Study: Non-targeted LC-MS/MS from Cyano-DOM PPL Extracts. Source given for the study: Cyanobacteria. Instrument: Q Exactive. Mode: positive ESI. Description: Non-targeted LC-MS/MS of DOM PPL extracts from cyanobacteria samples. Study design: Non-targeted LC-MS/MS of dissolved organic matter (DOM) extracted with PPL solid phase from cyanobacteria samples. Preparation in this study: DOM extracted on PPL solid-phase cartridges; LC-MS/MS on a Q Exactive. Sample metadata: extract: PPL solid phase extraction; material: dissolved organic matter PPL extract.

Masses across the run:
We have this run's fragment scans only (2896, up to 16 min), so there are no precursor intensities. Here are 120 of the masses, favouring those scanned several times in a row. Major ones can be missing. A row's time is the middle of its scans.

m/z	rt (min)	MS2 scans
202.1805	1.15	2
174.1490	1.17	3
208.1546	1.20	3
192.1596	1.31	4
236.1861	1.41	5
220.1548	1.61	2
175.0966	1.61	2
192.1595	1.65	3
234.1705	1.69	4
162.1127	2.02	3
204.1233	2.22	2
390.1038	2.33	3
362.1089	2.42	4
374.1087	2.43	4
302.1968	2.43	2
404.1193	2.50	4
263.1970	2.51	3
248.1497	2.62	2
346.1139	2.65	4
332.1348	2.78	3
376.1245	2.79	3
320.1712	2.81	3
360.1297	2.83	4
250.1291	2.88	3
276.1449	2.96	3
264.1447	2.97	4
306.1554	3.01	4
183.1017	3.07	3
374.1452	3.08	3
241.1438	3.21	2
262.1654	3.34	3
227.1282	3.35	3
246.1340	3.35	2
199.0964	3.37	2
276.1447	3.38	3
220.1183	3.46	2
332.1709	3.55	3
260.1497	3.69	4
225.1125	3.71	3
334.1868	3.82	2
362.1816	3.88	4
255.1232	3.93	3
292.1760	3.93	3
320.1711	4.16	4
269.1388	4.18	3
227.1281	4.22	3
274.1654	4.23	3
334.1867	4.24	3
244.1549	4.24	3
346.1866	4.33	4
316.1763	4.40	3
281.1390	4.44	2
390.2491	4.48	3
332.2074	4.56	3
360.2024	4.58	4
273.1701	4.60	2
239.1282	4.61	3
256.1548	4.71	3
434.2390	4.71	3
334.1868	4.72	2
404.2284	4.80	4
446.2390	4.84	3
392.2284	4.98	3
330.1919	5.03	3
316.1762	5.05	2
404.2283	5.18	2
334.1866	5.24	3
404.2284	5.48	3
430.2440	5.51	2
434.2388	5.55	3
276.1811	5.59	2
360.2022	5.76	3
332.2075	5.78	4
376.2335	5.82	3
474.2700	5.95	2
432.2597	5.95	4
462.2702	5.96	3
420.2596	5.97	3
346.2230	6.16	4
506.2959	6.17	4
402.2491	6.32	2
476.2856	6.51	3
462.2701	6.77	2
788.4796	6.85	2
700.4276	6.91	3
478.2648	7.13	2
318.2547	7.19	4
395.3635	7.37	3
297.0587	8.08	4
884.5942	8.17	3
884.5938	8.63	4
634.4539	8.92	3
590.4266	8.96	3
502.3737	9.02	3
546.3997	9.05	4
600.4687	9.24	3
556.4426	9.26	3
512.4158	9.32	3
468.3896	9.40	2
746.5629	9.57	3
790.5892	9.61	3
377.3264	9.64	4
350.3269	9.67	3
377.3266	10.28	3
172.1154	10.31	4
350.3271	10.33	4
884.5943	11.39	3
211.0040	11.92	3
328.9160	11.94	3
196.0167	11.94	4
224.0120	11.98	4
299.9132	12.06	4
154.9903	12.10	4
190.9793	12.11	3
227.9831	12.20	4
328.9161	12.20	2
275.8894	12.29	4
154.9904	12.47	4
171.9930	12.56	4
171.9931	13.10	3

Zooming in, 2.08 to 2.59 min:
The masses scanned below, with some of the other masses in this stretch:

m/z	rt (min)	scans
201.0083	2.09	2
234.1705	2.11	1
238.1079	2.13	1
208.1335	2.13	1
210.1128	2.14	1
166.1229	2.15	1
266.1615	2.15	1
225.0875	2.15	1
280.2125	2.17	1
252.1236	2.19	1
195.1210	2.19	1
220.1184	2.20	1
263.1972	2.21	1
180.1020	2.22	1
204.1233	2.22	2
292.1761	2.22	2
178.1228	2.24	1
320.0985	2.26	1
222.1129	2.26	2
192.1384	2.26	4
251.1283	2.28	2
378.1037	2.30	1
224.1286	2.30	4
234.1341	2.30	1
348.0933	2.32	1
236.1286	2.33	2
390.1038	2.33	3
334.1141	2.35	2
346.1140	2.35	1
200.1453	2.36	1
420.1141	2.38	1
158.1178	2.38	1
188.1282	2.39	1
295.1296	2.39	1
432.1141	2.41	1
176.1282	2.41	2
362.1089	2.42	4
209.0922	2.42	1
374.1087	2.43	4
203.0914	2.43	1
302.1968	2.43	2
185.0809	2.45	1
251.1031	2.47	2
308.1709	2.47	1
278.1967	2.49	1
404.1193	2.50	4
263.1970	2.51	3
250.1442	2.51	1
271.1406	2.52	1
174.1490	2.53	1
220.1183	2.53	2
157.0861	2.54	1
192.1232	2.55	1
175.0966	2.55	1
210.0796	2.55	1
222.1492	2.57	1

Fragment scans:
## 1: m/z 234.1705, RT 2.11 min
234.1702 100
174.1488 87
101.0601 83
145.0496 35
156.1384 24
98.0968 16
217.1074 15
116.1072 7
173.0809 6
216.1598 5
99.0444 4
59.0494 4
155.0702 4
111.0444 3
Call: C11H24NO4+; most likely C11H23NO4 as [M+H]+. No structure assigned. (p = 0.96). Class: Carboxylic acids and derivatives.
Peak assignments: 59.0494 C3H7O+; 98.0968 C6H12N+; 99.0444 C5H7O2+; 101.0601 C5H9O2+; 116.1072 C6H14NO+; 156.1384 C9H18NO+; 174.1488 C9H20NO2+; 216.1598 C11H22NO3+; 234.1702 precursor

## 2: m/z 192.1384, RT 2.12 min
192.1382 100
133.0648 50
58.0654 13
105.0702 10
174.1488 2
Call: Ion formula C12H18NO+; adduct and structure open. (p = 0.91).
Peak assignments: 58.0654 C3H8N+; 105.0702 C8H9+; 133.0648 C9H9O+; 192.1382 precursor

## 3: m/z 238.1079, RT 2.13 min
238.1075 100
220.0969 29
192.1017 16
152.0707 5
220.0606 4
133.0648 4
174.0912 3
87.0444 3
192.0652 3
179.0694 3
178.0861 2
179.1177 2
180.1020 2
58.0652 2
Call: Ion formula C12H16NO4+; adduct and structure open. (p = 1.00).
Peak assignments: 58.0652 C3H8N+; 87.0444 C4H7O2+; 133.0648 C9H9O+; 152.0707 C8H10NO2+; 174.0912 C11H12NO+; 178.0861 C10H12NO2+; 179.0694 C10H11O3+; 180.1020 C10H14NO2+; 192.0652 C10H10NO3+; 192.1017 C11H14NO2+; 220.0969 C12H14NO3+; 238.1075 precursor

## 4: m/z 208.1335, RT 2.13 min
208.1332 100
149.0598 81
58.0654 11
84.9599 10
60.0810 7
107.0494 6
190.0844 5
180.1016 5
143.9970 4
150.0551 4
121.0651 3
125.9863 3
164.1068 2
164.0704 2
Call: Ion formula C12H18NO2+; adduct and structure open. (p = 1.00).
Peak assignments: 58.0654 C3H8N+; 60.0810 C3H10N+; 107.0494 C7H7O+; 149.0598 C9H9O2+; 150.0551 C8H8NO2+; 180.1016 C10H14NO2+; 208.1332 precursor

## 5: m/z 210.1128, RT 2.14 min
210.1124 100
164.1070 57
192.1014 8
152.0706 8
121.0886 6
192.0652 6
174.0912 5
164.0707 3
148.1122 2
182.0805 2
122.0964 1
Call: C11H16NO3+; most likely C11H15NO3 as [M+H]+. No structure assigned. (p = 0.80).
Peak assignments: 121.0886 C8H11N+•; 152.0706 C8H10NO2+; 164.0707 C9H10NO2+; 164.1070 C10H14NO+; 174.0912 C11H12NO+; 192.1014 C11H14NO2+; 210.1124 precursor

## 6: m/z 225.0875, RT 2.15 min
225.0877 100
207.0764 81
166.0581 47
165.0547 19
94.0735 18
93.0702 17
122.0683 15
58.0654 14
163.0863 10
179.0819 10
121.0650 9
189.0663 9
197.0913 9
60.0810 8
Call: C10H13N2O4+; most likely C10H12N2O4 as [M+H]+. No structure assigned. (p = 0.92).
Peak assignments: 58.0654 C3H8N+; 93.0702 C7H9+; 121.0650 C8H9O+; 163.0863 C9H11N2O+; 165.0547 C9H9O3+; 179.0819 C9H11N2O2+; 189.0663 C10H9N2O2+; 197.0913 C9H13N2O3+; 207.0764 C10H11N2O3+; 225.0877 precursor

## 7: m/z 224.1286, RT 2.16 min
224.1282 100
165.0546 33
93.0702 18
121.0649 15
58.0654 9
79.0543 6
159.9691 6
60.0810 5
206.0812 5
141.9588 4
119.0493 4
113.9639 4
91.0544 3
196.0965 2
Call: Ion formula C12H18NO3+; adduct and structure open. (p = 1.00).
Peak assignments: 58.0654 C3H8N+; 60.0810 C3H10N+; 79.0543 C6H7+; 91.0544 C7H7+; 93.0702 C7H9+; 119.0493 C8H7O+; 121.0649 C8H9O+; 165.0546 C9H9O3+; 196.0965 C10H14NO3+; 224.1282 precursor

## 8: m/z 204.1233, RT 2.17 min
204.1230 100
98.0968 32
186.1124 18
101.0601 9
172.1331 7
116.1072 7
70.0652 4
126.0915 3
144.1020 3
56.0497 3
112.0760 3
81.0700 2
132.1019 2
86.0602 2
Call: Ion formula C9H18NO4+; adduct and structure open. (p = 1.00).
Peak assignments: 56.0497 C3H6N+; 70.0652 C4H8N+; 81.0700 C6H9+; 86.0602 C4H8NO+; 98.0968 C6H12N+; 101.0601 C5H9O2+; 112.0760 C6H10NO+; 116.1072 C6H14NO+; 126.0915 C7H12NO+; 132.1019 C6H14NO2+; 144.1020 C7H14NO2+; 186.1124 C9H16NO3+; 204.1230 precursor

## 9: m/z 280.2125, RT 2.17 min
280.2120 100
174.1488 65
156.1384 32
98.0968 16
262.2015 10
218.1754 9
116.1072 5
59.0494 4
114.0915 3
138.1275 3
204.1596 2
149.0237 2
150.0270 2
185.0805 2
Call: C13H30NO5+; most likely C13H29NO5 as [M+H]+. No structure assigned. (p = 0.98).
Peak assignments: 59.0494 C3H7O+; 98.0968 C6H12N+; 114.0915 C6H12NO+; 116.1072 C6H14NO+; 138.1275 C9H16N+; 174.1488 C9H20NO2+; 218.1754 C11H24NO3+; 262.2015 C13H28NO4+; 280.2120 precursor

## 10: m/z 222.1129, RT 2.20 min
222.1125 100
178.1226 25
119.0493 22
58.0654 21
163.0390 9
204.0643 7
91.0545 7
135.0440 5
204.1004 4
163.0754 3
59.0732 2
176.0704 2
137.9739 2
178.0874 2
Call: Ion formula C12H16NO3+; adduct and structure open. (p = 1.00).
Peak assignments: 58.0654 C3H8N+; 91.0545 C7H7+; 119.0493 C8H7O+; 135.0440 C8H7O2+; 163.0390 C9H7O3+; 163.0754 C10H11O2+; 176.0704 C10H10NO2+; 178.0874 C10H12NO2+; 178.1226 C11H16NO+; 222.1125 precursor
Ranked candidates for C12H16NO3 [M]+: 9% C[N+](C)(C)CC(=O)c1ccc(C(=O)O)cc1 (in silico); 7% C[N+](C)(C)C(C(=O)O)C(=O)c1ccccc1 (in silico); 84% other

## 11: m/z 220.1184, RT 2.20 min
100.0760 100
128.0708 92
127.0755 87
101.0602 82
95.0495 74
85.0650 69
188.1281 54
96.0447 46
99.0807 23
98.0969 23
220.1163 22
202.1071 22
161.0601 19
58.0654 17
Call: C9H18NO5+; most likely C9H17NO5 as [M+H]+. No structure assigned. (p = 0.92).
Peak assignments: 58.0654 C3H8N+; 85.0650 C5H9O+; 95.0495 C6H7O+; 96.0447 C5H6NO+; 98.0969 C6H12N+; 99.0807 C6H11O+; 100.0760 C5H10NO+; 101.0602 C5H9O2+; 127.0755 C7H11O2+; 128.0708 C6H10NO2+; 202.1071 C9H16NO4+; 220.1163 precursor

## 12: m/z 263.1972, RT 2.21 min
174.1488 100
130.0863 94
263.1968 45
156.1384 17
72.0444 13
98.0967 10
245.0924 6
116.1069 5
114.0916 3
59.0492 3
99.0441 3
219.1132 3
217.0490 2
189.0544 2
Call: C12H27N2O4+; most likely C12H26N2O4 as [M+H]+. No structure assigned. (p = 0.96).
Peak assignments: 72.0444 C3H6NO+; 98.0967 C6H12N+; 116.1069 C6H14NO+; 130.0863 C6H12NO2+; 156.1384 C9H18NO+; 174.1488 C9H20NO2+; 263.1968 precursor

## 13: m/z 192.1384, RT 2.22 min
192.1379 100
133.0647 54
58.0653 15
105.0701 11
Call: Ion formula C12H18NO+; adduct and structure open. (p = 0.91).
Peak assignments: 58.0653 C3H8N+; 105.0701 C8H9+; 133.0647 C9H9O+; 192.1379 precursor

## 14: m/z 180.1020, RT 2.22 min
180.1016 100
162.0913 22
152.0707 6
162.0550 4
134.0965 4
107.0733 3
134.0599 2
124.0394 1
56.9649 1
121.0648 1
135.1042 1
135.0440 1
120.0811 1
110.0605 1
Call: C10H14NO2+; most likely C10H13NO2 as [M+H]+. No structure assigned. (p = 0.90).
Peak assignments: 107.0733 C7H9N+•; 121.0648 C8H9O+; 124.0394 C6H6NO2+; 134.0599 C8H8NO+; 134.0965 C9H12N+; 135.0440 C8H7O2+; 152.0707 C8H10NO2+; 162.0913 C10H12NO+; 180.1016 precursor
Ranked candidates for C10H13NO2 [M+H]+: 6% fusaric acid, CCCCc1ccc(C(=O)O)nc1; 4% 3-(5-ethyl-2-pyridinyl)propanoic acid, CCc1ccc(CCC(=O)O)nc1; 90% other

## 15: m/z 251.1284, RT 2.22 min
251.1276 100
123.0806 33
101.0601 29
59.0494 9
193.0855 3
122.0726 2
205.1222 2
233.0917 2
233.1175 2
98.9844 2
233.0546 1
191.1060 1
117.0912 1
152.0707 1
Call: C14H19O4+; most likely C14H18O4 as [M+H]+. No structure assigned. (p = 0.87).
Peak assignments: 59.0494 C3H7O+; 101.0601 C5H9O2+; 193.0855 C11H13O3+; 205.1222 C13H17O2+; 233.1175 C14H17O3+; 251.1276 precursor

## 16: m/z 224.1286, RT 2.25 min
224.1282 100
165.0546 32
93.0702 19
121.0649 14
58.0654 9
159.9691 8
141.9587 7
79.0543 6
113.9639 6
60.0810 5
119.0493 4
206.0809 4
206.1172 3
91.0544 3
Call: Ion formula C12H18NO3+; adduct and structure open. (p = 1.00).
Peak assignments: 58.0654 C3H8N+; 60.0810 C3H10N+; 79.0543 C6H7+; 91.0544 C7H7+; 93.0702 C7H9+; 119.0493 C8H7O+; 121.0649 C8H9O+; 165.0546 C9H9O3+; 206.1172 C12H16NO2+; 224.1282 precursor

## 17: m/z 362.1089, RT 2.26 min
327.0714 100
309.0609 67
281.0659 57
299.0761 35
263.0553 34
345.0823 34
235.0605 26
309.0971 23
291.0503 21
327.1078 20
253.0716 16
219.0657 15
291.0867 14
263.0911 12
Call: C14H20NO10+; most likely C14H16O10 as [M+NH4]+. No structure assigned. (p = 1.00).
Peak assignments: 219.0657 C12H11O4+; 235.0605 C12H11O5+; 253.0716 C12H13O6+; 263.0553 C13H11O6+; 281.0659 C13H13O7+; 291.0503 C14H11O7+; 299.0761 C13H15O8+; 309.0609 C14H13O8+; 327.0714 C14H15O9+; 345.0823 C14H17O10+

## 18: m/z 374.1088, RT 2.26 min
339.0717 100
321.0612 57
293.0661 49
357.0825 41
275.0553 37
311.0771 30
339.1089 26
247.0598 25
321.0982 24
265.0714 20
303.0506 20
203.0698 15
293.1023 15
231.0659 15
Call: C15H20NO10+; most likely C15H16O10 as [M+NH4]+. No structure assigned. (p = 0.98).
Peak assignments: 203.0698 C12H11O3+; 231.0659 C13H11O4+; 247.0598 C13H11O5+; 265.0714 C13H13O6+; 275.0553 C14H11O6+; 293.0661 C14H13O7+; 303.0506 C15H11O7+; 311.0771 C14H15O8+; 321.0612 C15H13O8+; 339.0717 C15H15O9+; 357.0825 C15H17O10+

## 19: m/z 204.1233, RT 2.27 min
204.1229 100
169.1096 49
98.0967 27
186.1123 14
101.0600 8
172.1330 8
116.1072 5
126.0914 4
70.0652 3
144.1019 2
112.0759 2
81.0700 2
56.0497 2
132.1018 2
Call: Ion formula C9H18NO4+; adduct and structure open. (p = 1.00).
Peak assignments: 56.0497 C3H6N+; 70.0652 C4H8N+; 81.0700 C6H9+; 98.0967 C6H12N+; 101.0600 C5H9O2+; 112.0759 C6H10NO+; 116.1072 C6H14NO+; 126.0914 C7H12NO+; 132.1018 C6H14NO2+; 144.1019 C7H14NO2+; 186.1123 C9H16NO3+; 204.1229 precursor

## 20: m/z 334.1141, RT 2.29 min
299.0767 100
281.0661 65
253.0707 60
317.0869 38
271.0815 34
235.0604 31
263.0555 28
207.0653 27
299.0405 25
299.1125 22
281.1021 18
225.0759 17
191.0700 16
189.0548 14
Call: C13H20NO9+; most likely C13H16O9 as [M+NH4]+. No structure assigned. (p = 0.97).
Peak assignments: 189.0548 C11H9O3+; 191.0700 C11H11O3+; 207.0653 C11H11O4+; 225.0759 C11H13O5+; 235.0604 C12H11O5+; 253.0707 C12H13O6+; 263.0555 C13H11O6+; 271.0815 C12H15O7+; 281.0661 C13H13O7+; 299.0767 C13H15O8+; 317.0869 C13H17O9+

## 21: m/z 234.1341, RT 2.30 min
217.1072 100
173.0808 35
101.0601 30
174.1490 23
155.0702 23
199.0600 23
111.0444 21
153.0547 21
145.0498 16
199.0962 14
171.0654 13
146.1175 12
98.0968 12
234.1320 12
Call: Ion formula C10H20NO5+; adduct and structure open. (p = 1.00).
Peak assignments: 98.0968 C6H12N+; 101.0601 C5H9O2+; 111.0444 C6H7O2+; 145.0498 C6H9O4+; 146.1175 C7H16NO2+; 153.0547 C8H9O3+; 155.0702 C8H11O3+; 171.0654 C8H11O4+; 173.0808 C8H13O4+; 199.0962 C10H15O4+; 217.1072 C10H17O5+; 234.1320 precursor

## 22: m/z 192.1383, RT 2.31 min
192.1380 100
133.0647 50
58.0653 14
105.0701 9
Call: Ion formula C12H18NO+; adduct and structure open. (p = 0.91).
Peak assignments: 58.0653 C3H8N+; 105.0701 C8H9+; 133.0647 C9H9O+; 192.1380 precursor

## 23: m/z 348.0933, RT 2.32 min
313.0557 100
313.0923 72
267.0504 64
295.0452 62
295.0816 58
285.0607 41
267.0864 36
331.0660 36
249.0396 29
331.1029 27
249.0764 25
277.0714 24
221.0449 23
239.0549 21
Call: C13H18NO10+; most likely C13H14O10 as [M+NH4]+. No structure assigned. (p = 0.98). Class: Carboxylic acids and derivatives.
Peak assignments: 221.0449 C11H9O5+; 239.0549 C11H11O6+; 249.0396 C12H9O6+; 267.0504 C12H11O7+; 285.0607 C12H13O8+; 295.0452 C13H11O8+; 313.0557 C13H13O9+; 331.0660 C13H15O10+

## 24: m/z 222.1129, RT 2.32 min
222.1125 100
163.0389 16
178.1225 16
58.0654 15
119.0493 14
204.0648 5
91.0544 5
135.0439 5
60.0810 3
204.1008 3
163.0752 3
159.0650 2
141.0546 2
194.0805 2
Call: Ion formula C12H16NO3+; adduct and structure open. (p = 0.99).
Peak assignments: 58.0654 C3H8N+; 60.0810 C3H10N+; 91.0544 C7H7+; 119.0493 C8H7O+; 135.0439 C8H7O2+; 141.0546 C7H9O3+; 163.0389 C9H7O3+; 163.0752 C10H11O2+; 178.1225 C11H16NO+; 194.0805 C10H12NO3+; 204.1008 C12H14NO2+; 222.1125 precursor

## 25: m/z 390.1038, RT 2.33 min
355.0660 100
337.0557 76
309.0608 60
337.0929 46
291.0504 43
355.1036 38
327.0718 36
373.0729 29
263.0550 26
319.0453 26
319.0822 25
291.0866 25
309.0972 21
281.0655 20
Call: C15H20NO11+; most likely C15H16O11 as [M+NH4]+. No structure assigned. (p = 1.00).
Peak assignments: 263.0550 C13H11O6+; 281.0655 C13H13O7+; 291.0504 C14H11O7+; 309.0608 C14H13O8+; 319.0453 C15H11O8+; 327.0718 C14H15O9+; 337.0557 C15H13O9+; 355.0660 C15H15O10+

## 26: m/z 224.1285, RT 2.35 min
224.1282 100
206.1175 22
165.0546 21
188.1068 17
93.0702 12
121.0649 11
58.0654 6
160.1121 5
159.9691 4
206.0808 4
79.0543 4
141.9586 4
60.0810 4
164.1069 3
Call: Ion formula C12H18NO3+; adduct and structure open. (p = 0.99).
Peak assignments: 58.0654 C3H8N+; 60.0810 C3H10N+; 79.0543 C6H7+; 93.0702 C7H9+; 121.0649 C8H9O+; 160.1121 C11H14N+; 164.1069 C10H14NO+; 165.0546 C9H9O3+; 188.1068 C12H14NO+; 206.1175 C12H16NO2+; 224.1282 precursor

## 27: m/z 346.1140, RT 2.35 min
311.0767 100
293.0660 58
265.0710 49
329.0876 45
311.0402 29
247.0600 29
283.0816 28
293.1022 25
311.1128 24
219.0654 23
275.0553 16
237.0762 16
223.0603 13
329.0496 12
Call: C14H20NO9+; most likely C14H16O9 as [M+NH4]+. No structure assigned. (p = 0.97).
Peak assignments: 219.0654 C12H11O4+; 223.0603 C11H11O5+; 237.0762 C12H13O5+; 247.0600 C13H11O5+; 265.0710 C13H13O6+; 275.0553 C14H11O6+; 283.0816 C13H15O7+; 293.0660 C14H13O7+; 311.0767 C14H15O8+; 329.0876 C14H17O9+

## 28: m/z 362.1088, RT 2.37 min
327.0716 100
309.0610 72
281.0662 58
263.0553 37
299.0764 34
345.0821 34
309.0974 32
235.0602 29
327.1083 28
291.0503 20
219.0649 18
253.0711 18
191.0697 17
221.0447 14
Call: C14H20NO10+; most likely C14H16O10 as [M+NH4]+. No structure assigned. (p = 1.00).
Peak assignments: 191.0697 C11H11O3+; 219.0649 C12H11O4+; 221.0447 C11H9O5+; 235.0602 C12H11O5+; 253.0711 C12H13O6+; 263.0553 C13H11O6+; 281.0662 C13H13O7+; 291.0503 C14H11O7+; 299.0764 C13H15O8+; 309.0610 C14H13O8+; 327.0716 C14H15O9+; 345.0821 C14H17O10+

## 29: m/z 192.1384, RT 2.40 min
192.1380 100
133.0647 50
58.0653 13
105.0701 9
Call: Ion formula C12H18NO+; adduct and structure open. (p = 0.91).
Peak assignments: 58.0653 C3H8N+; 105.0701 C8H9+; 133.0647 C9H9O+; 192.1380 precursor

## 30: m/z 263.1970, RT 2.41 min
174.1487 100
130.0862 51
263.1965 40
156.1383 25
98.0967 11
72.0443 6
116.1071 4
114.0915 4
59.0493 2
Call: C12H27N2O4+; most likely C12H26N2O4 as [M+H]+. No structure assigned. (p = 0.98).
Peak assignments: 72.0443 C3H6NO+; 98.0967 C6H12N+; 130.0862 C6H12NO2+; 156.1383 C9H18NO+; 174.1487 C9H20NO2+; 263.1965 precursor

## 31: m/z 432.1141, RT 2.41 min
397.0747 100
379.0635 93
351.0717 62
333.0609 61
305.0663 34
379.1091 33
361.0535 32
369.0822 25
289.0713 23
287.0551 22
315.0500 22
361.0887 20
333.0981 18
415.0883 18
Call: Ion formula C17H22NO12+; adduct and structure open. (p = 0.91).
Peak assignments: 287.0551 C15H11O6+; 289.0713 C15H13O6+; 305.0663 C15H13O7+; 315.0500 C16H11O7+; 333.0609 C16H13O8+; 351.0717 C16H15O9+; 361.0535 C17H13O9+; 369.0822 C16H17O10+; 379.1091 C14H21NO11+•; 397.0747 C17H17O11+; 415.0883 C17H19O12+

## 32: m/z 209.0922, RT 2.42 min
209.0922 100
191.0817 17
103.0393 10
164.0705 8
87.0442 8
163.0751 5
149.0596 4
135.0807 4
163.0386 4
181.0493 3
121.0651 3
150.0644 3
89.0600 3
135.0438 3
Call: Ion formula C10H13N2O3+; adduct and structure open. (p = 0.99).
Peak assignments: 87.0442 C4H7O2+; 89.0600 C4H9O2+; 103.0393 C4H7O3+; 121.0651 C8H9O+; 135.0438 C8H7O2+; 135.0807 C9H11O+; 149.0596 C9H9O2+; 163.0386 C9H7O3+; 164.0705 C9H10NO2+; 191.0817 C10H11N2O2+; 209.0922 precursor

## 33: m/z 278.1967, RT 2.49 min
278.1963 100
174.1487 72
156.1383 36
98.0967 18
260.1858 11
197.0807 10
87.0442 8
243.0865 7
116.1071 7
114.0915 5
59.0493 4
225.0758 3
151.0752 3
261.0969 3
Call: C13H28NO5+; most likely C13H27NO5 as [M+H]+. No structure assigned. (p = 0.70).
Peak assignments: 59.0493 C3H7O+; 87.0442 C4H7O2+; 98.0967 C6H12N+; 114.0915 C6H12NO+; 116.1071 C6H14NO+; 151.0752 C9H11O2+; 156.1383 C9H18NO+; 174.1487 C9H20NO2+; 260.1858 C13H26NO4+; 278.1963 precursor

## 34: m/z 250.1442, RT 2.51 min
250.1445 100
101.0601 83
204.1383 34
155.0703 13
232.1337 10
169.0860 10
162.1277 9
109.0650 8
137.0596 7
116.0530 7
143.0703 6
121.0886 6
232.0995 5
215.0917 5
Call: Ion formula C14H20NO3+; adduct and structure open. (p = 0.99).
Peak assignments: 101.0601 C5H9O2+; 109.0650 C7H9O+; 137.0596 C8H9O2+; 143.0703 C7H11O3+; 155.0703 C8H11O3+; 162.1277 C11H16N+; 169.0860 C9H13O3+; 204.1383 C13H18NO+; 232.1337 C14H18NO2+; 250.1445 precursor

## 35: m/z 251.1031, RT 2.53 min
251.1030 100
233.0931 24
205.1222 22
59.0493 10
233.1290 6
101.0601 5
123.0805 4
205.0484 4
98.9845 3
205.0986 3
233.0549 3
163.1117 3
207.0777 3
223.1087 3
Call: Ion formula C12H15N2O4+; adduct and structure open. (p = 0.99).
Peak assignments: 59.0493 C3H7O+; 101.0601 C5H9O2+; 163.1117 C11H15O+; 205.0484 C11H9O4+; 205.0986 C11H13N2O2+; 207.0777 C10H11N2O3+; 223.1087 C11H15N2O3+; 233.0931 C12H13N2O3+; 251.1030 precursor

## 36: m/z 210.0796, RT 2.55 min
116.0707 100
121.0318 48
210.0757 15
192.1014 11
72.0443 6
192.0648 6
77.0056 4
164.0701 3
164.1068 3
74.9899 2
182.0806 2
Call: C7H16NO4S+; most likely C7H15NO4S as [M+H]+. No structure assigned. (p = 0.95).
Peak assignments: 72.0443 C3H6NO+; 116.0707 C5H10NO2+; 121.0318 C4H9O2S+

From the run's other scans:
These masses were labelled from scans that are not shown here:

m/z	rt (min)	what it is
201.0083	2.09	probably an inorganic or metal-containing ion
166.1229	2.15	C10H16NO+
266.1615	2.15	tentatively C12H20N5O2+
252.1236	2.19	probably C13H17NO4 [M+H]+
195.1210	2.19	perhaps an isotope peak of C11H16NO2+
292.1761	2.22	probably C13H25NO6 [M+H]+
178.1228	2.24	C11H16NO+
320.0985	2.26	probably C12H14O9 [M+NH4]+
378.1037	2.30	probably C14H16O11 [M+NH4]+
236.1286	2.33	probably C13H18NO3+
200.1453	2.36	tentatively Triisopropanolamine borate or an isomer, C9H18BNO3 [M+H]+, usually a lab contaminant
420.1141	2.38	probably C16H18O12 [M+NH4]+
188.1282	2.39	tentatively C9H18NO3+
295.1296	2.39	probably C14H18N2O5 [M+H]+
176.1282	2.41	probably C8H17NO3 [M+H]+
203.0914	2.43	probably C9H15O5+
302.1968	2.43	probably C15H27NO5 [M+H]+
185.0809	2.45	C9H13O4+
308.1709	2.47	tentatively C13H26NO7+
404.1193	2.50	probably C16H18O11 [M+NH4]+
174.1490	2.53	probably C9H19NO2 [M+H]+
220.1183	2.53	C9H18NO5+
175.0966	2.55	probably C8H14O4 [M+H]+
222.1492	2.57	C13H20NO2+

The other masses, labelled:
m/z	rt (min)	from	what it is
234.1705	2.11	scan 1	probably C11H23NO4 [M+H]+
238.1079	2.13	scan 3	C12H16NO4+
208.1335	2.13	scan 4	C12H18NO2+
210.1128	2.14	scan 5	probably C11H15NO3 [M+H]+
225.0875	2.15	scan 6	probably C10H12N2O4 [M+H]+
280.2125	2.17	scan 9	probably C13H29NO5 [M+H]+
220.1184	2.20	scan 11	probably C9H17NO5 [M+H]+
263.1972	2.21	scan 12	probably C12H26N2O4 [M+H]+
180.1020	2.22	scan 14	probably C10H13NO2 [M+H]+
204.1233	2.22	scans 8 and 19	C9H18NO4+
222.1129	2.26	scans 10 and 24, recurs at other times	C12H16NO3+ (perhaps background, or a peak's tail)
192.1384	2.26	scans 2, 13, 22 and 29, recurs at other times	C12H18NO+ (perhaps background, or a peak's tail)
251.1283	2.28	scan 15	probably C14H18O4 [M+H]+
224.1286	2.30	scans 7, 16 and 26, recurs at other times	C12H18NO3+ (perhaps background, or a peak's tail)
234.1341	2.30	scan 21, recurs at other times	C10H20NO5+ (perhaps background, or a peak's tail)
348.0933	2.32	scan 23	probably C13H14O10 [M+NH4]+
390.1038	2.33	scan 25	probably C15H16O11 [M+NH4]+
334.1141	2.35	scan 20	probably C13H16O9 [M+NH4]+
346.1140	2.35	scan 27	probably C14H16O9 [M+NH4]+
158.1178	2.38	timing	probably [M+H-H2O]+ of the molecule that gives 176.1282 (C8H17NO3)
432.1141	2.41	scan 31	C17H22NO12+
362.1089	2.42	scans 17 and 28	probably C14H16O10 [M+NH4]+
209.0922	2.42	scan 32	C10H13N2O3+
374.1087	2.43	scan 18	probably C15H16O10 [M+NH4]+
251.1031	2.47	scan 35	C12H15N2O4+
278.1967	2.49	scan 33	probably C13H27NO5 [M+H]+
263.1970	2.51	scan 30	probably C12H26N2O4 [M+H]+
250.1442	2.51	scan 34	C14H20NO3+
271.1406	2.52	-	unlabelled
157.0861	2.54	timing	probably [M+H-H2O]+ of the molecule that gives 175.0966 (C8H14O4)
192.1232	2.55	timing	probably [M+NH4]+ of the molecule that gives 175.0966 (C8H14O4)
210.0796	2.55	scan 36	probably C7H15NO4S [M+H]+

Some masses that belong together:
- At 2.41 min, 2 masses probably come from one molecule, C8H17NO3: 176.1282 [M+H]+ and 158.1178 [M+H-H2O]+.
- At 2.55 min, 3 masses probably come from one molecule, C8H14O4: 175.0966 [M+H]+, 192.1232 [M+NH4]+ and 157.0861 [M+H-H2O]+.